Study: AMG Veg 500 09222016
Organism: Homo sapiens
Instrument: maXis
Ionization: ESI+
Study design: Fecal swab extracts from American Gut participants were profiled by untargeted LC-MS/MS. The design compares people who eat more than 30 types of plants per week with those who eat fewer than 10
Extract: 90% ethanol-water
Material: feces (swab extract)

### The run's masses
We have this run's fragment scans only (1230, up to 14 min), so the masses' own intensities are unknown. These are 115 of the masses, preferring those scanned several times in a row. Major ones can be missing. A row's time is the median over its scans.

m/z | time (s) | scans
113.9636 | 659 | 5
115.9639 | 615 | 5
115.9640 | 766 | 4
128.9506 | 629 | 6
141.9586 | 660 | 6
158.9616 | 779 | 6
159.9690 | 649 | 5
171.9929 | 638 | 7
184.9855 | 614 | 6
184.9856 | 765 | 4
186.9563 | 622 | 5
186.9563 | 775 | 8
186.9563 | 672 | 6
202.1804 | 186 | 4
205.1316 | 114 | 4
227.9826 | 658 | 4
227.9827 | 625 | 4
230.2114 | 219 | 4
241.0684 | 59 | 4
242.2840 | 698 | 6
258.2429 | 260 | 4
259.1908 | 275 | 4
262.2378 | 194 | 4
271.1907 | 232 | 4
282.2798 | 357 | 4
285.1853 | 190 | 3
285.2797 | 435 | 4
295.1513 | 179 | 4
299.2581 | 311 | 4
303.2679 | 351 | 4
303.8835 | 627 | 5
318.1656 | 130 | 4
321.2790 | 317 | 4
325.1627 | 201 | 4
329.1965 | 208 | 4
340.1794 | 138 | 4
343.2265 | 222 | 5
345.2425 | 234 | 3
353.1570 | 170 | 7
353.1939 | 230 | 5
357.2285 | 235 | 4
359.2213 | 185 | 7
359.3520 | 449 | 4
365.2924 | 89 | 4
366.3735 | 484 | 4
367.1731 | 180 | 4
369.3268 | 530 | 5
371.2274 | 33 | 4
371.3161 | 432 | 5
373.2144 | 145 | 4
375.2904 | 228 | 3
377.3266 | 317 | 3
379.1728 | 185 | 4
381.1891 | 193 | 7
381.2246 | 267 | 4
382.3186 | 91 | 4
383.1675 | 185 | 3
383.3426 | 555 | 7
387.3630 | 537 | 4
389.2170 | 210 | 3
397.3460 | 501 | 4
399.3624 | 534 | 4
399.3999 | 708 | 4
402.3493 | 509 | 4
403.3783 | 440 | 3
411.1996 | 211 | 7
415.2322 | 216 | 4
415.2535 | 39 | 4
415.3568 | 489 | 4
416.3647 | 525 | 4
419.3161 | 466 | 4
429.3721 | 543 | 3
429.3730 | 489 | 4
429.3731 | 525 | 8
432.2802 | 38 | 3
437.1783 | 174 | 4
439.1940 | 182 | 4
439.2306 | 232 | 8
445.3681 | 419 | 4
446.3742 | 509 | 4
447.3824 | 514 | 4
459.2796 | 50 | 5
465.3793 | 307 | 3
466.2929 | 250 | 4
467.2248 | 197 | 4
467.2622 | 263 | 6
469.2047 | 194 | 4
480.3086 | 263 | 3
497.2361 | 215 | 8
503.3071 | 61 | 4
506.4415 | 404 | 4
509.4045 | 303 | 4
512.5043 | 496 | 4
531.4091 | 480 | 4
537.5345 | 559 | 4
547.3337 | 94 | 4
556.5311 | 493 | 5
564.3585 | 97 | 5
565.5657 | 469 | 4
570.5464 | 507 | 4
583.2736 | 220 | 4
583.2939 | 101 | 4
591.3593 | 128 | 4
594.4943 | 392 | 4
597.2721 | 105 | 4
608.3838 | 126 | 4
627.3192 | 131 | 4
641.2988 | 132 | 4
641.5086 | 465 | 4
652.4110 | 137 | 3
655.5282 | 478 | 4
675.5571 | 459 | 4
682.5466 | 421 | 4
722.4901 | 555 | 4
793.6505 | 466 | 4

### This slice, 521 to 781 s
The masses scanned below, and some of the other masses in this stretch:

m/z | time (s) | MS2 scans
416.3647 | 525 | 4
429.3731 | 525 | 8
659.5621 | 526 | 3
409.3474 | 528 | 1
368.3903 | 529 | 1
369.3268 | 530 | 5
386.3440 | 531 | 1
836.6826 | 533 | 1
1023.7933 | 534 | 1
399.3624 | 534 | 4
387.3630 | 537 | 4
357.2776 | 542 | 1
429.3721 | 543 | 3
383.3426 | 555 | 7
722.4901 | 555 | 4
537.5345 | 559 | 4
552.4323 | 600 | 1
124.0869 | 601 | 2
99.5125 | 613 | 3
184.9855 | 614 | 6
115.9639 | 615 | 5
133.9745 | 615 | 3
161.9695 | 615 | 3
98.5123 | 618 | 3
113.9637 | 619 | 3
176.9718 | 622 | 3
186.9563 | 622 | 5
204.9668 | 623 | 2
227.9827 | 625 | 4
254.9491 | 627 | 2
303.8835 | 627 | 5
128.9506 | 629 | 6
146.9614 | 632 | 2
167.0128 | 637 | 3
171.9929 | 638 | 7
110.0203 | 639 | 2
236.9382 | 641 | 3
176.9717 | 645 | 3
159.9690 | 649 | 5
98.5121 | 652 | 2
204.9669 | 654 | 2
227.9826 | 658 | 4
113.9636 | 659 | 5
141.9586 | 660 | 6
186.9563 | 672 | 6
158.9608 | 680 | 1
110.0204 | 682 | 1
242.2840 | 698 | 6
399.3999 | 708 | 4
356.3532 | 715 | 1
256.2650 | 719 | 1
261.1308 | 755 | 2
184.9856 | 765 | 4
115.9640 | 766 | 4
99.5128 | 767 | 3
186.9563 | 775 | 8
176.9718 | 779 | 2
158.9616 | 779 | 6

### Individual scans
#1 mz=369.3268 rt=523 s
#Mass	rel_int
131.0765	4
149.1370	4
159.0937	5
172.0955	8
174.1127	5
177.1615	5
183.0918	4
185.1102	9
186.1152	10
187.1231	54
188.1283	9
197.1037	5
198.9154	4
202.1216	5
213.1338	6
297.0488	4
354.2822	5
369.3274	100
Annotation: Tentative composition C25H41N2+.
Peaks: 186.1152 C12H14N2+•; 187.1231 C12H15N2+; 369.3274 C25H41N2+ precursor

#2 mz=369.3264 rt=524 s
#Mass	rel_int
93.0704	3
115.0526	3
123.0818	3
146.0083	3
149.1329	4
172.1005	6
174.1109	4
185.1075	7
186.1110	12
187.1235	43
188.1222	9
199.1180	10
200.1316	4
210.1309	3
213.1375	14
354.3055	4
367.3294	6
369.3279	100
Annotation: Tentative composition C25H41N2+. A better scan would help confirm this.
Peaks: 93.0704 C7H9+; 149.1329 C11H17+; 172.1005 C11H12N2+•; 185.1075 C12H13N2+; 187.1235 C12H15N2+; 200.1316 C13H16N2+•; 213.1375 C14H17N2+; 369.3279 C25H41N2+ precursor

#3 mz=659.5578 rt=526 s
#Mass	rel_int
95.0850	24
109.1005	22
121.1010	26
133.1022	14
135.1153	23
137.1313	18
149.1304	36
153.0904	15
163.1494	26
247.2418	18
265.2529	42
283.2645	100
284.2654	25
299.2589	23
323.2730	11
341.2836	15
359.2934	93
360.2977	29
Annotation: C42H75O5+; most likely C42H74O5 as [M+H]+. No structure assigned.
Peaks: 95.0850 C7H11+; 109.1005 C8H13+; 121.1010 C9H13+; 153.0904 C9H13O2+; 247.2418 C18H31+; 265.2529 C18H33O+; 283.2645 C18H35O2+; 299.2589 C18H35O3+; 323.2730 C24H35+; 341.2836 C24H37O+; 359.2934 C24H39O2+

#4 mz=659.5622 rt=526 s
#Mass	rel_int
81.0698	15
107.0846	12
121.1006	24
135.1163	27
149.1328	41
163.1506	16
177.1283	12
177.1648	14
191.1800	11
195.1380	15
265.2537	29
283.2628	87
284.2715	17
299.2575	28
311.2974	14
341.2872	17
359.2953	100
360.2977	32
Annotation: C42H75O5+; most likely C42H74O5 as [M+H]+. No structure assigned.
Peaks: 81.0698 C6H9+; 107.0846 C8H11+; 121.1006 C9H13+; 135.1163 C10H15+; 149.1328 C11H17+; 177.1283 C12H17O+; 177.1648 C13H21+; 191.1800 C14H23+; 195.1380 C12H19O2+; 265.2537 C18H33O+; 283.2628 C18H35O2+; 299.2575 C18H35O3+; 359.2953 C24H39O2+

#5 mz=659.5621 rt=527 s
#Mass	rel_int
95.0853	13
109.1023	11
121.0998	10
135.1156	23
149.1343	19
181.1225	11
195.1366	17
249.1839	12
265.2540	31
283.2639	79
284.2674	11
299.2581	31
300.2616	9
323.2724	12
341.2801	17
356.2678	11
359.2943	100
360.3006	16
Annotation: C42H75O5+; most likely C42H74O5 as [M+H]+. No structure assigned.
Peaks: 95.0853 C7H11+; 181.1225 C11H17O2+; 249.1839 C16H25O2+; 265.2540 C18H33O+; 283.2639 C18H35O2+; 299.2581 C18H35O3+; 323.2724 C24H35+; 359.2943 C24H39O2+; 360.3006 C24H40O2+•

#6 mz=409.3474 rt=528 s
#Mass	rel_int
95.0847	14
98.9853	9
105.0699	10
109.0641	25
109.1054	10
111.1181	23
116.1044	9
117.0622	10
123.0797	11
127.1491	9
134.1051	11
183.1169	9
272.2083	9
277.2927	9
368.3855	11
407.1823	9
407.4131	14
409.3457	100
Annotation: Low-mass fragments fit 105.0699 C8H9+, 95.0847 C7H11+.

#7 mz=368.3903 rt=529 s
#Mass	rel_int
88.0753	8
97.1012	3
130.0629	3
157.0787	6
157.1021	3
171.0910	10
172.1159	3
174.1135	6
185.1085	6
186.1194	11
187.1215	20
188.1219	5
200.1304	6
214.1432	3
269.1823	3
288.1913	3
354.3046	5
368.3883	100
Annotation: Low-mass fragments fit 157.1021 C12H13+, 97.1012 C7H13+, 88.0753 C4H10NO+.

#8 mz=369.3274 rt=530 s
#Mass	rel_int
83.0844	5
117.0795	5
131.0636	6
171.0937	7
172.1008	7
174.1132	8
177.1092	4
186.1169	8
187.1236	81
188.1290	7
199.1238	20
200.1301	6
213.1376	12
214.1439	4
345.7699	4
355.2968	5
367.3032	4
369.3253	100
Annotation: Tentative composition C25H41N2+. A better scan would help confirm this.
Peaks: 187.1236 C12H15N2+; 199.1238 C13H15N2+; 213.1376 C14H17N2+; 369.3253 C25H41N2+ precursor

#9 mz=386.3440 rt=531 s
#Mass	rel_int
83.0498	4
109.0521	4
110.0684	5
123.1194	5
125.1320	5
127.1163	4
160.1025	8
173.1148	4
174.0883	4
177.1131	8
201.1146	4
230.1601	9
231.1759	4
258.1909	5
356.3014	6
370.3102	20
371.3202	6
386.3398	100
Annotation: Low-mass fragments fit 125.1320 C9H17+, 83.0498 C5H7O+.

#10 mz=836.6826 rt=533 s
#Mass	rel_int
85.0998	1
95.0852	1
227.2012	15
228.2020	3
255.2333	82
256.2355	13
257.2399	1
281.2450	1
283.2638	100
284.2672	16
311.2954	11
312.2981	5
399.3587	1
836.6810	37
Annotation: Tentatively CCCCCCCCCCCCCCCCCC(=O)OCCOCCOCCOCCOCCOCCOCCOCCOC(=O)CCCCCCCCCCC or a related isomer (C46H90O11, [M+NH4]+).
Peaks: 227.2012 C14H27O2+; 255.2333 C16H31O2+; 283.2638 C18H35O2+; 311.2954 C20H39O2+; 836.6810 C46H94NO11+ precursor

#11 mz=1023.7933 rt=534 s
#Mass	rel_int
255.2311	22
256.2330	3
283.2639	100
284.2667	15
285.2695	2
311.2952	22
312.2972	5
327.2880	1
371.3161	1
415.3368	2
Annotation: Tentative composition C56H111O15+.
Chance of each structure for C56H110O15 [M+H]+: CCCCCCCCCCCCCCCC(=O)OCCOCCOCCOCCOCCOCCOCCOCCOCCOCCOCCOCCOC(=O)CCCCCCCCCCCCCCC: 48%; not listed: 52%
Peaks: 255.2311 C16H31O2+; 283.2639 C18H35O2+; 311.2952 C20H39O2+

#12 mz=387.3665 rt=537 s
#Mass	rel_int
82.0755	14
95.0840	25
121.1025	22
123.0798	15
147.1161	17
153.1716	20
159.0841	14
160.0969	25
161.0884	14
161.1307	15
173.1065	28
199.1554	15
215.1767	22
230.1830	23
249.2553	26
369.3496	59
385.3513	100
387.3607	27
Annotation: Low-mass fragments fit 147.1161 C11H15+.

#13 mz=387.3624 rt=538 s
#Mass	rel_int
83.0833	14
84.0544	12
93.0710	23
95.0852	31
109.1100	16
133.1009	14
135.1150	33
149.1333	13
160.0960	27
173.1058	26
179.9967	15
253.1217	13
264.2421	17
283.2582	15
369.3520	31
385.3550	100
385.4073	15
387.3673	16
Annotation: Tentative composition C27H47O+. Much of the strong signal is not assigned to this ion.

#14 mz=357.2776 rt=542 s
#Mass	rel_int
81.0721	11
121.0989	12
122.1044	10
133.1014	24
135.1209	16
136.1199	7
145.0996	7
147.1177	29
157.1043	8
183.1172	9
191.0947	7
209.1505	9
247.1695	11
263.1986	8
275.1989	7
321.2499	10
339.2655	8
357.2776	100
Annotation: Composition C24H37O2+; not identified further.

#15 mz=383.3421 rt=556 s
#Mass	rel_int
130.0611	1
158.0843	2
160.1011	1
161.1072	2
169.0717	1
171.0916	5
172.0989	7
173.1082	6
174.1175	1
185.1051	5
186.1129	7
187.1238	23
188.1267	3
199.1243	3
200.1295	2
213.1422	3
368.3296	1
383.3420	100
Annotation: Tentative composition C26H43N2+. A better scan would help confirm this.
Peaks: 161.1072 C10H13N2+; 171.0916 C11H11N2+; 172.0989 C11H12N2+•; 173.1082 C11H13N2+; 187.1238 C12H15N2+

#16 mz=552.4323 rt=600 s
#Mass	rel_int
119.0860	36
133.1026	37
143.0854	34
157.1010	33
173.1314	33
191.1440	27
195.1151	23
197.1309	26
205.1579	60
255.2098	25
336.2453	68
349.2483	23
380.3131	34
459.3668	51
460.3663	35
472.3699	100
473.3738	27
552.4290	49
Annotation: Low-mass fragments fit 157.1010 C12H13+, 143.0854 C11H11+, 119.0860 C9H11+.

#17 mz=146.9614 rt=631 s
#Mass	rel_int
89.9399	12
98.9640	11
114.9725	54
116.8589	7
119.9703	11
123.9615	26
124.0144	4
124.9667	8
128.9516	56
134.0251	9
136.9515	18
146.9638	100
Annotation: Likely inorganic or metal-containing ion.

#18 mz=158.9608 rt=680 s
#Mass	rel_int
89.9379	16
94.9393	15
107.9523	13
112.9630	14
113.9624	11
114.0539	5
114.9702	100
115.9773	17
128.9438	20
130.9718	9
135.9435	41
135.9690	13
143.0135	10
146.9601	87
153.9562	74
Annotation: Likely inorganic or metal-containing ion.

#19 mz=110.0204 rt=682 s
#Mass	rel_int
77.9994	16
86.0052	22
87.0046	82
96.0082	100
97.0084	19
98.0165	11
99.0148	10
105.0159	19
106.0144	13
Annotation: Likely inorganic or metal-containing ion. A better scan would help confirm this.

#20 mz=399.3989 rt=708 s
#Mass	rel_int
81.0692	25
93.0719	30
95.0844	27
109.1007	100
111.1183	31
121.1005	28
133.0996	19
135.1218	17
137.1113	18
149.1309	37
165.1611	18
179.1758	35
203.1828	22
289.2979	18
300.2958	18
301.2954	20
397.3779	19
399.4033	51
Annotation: Tentative composition C29H51+. A better scan would help confirm this.

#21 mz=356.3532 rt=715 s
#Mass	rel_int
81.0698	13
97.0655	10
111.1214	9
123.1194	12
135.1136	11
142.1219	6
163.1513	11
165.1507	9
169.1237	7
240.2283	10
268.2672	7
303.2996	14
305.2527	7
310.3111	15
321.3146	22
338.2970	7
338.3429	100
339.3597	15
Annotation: Composition C22H46NO2+; not identified further.
Peaks: 81.0698 C6H9+; 97.0655 C6H9O+; 142.1219 C8H16NO+; 310.3111 C20H40NO+; 321.3146 C22H41O+; 338.3429 C22H44NO+

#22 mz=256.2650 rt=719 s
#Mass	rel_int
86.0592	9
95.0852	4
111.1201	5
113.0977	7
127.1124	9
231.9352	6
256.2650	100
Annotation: Tentative composition C16H34NO+. A better scan would help confirm this.
Peaks: 86.0592 C4H8NO+; 95.0852 C7H11+; 127.1124 C8H15O+; 256.2650 C16H34NO+ precursor

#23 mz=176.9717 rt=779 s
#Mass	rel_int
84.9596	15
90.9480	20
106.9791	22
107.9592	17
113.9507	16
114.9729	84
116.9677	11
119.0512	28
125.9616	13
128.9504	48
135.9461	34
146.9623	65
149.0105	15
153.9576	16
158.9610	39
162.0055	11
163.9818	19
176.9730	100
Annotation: Likely inorganic or metal-containing ion.

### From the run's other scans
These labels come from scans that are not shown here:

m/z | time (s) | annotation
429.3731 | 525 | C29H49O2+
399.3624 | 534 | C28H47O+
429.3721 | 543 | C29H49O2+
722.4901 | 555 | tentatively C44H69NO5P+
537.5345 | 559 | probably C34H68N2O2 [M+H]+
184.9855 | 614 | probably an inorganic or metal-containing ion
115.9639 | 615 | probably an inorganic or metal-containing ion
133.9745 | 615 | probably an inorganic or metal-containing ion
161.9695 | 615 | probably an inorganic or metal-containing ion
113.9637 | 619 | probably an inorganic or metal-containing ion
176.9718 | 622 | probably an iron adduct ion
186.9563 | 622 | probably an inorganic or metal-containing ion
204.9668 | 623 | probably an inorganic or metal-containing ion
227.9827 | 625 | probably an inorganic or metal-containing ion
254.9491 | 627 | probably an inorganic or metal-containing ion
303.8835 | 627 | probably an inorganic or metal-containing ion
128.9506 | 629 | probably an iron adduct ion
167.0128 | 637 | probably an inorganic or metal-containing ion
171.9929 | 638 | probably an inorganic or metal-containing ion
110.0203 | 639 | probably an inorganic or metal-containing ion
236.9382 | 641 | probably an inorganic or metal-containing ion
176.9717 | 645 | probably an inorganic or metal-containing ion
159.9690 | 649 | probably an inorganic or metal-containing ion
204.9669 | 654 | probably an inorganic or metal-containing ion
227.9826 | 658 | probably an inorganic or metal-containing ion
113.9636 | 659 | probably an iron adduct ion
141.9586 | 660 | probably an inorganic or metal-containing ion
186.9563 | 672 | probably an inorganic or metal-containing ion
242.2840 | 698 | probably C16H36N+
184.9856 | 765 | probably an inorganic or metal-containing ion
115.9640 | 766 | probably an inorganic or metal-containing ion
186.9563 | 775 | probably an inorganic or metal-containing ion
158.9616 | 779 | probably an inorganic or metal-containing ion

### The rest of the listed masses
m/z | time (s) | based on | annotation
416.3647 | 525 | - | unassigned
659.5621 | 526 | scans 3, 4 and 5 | probably C42H74O5 [M+H]+
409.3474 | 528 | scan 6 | unassigned
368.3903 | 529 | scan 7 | unassigned
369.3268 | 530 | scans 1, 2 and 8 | tentatively C25H41N2+
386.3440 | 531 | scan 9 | unassigned
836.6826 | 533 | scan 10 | tentatively CCCCCCCCCCCCCCCCCC(=O)OCCOCCOCCOCCOCCOCCOCCOCCOC(=O)CCCCCCCCCCC or an isomer, C46H90O11 [M+NH4]+, usually a lab contaminant
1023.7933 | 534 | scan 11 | tentatively C56H111O15+
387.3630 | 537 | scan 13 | tentatively C27H47O+ (the spectrum may be mixed)
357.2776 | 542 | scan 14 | probably C24H37O2+
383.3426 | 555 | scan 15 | tentatively C26H43N2+
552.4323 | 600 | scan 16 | unassigned
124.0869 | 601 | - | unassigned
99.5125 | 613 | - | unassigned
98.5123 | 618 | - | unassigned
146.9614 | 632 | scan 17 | probably an inorganic or metal-containing ion
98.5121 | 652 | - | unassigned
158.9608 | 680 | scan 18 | probably an inorganic or metal-containing ion
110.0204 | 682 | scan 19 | probably an inorganic or metal-containing ion
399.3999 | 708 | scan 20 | tentatively C29H51+
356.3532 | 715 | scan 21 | C22H46NO2+
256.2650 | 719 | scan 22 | tentatively C16H34NO+
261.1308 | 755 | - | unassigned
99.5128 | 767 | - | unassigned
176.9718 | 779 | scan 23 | probably an inorganic or metal-containing ion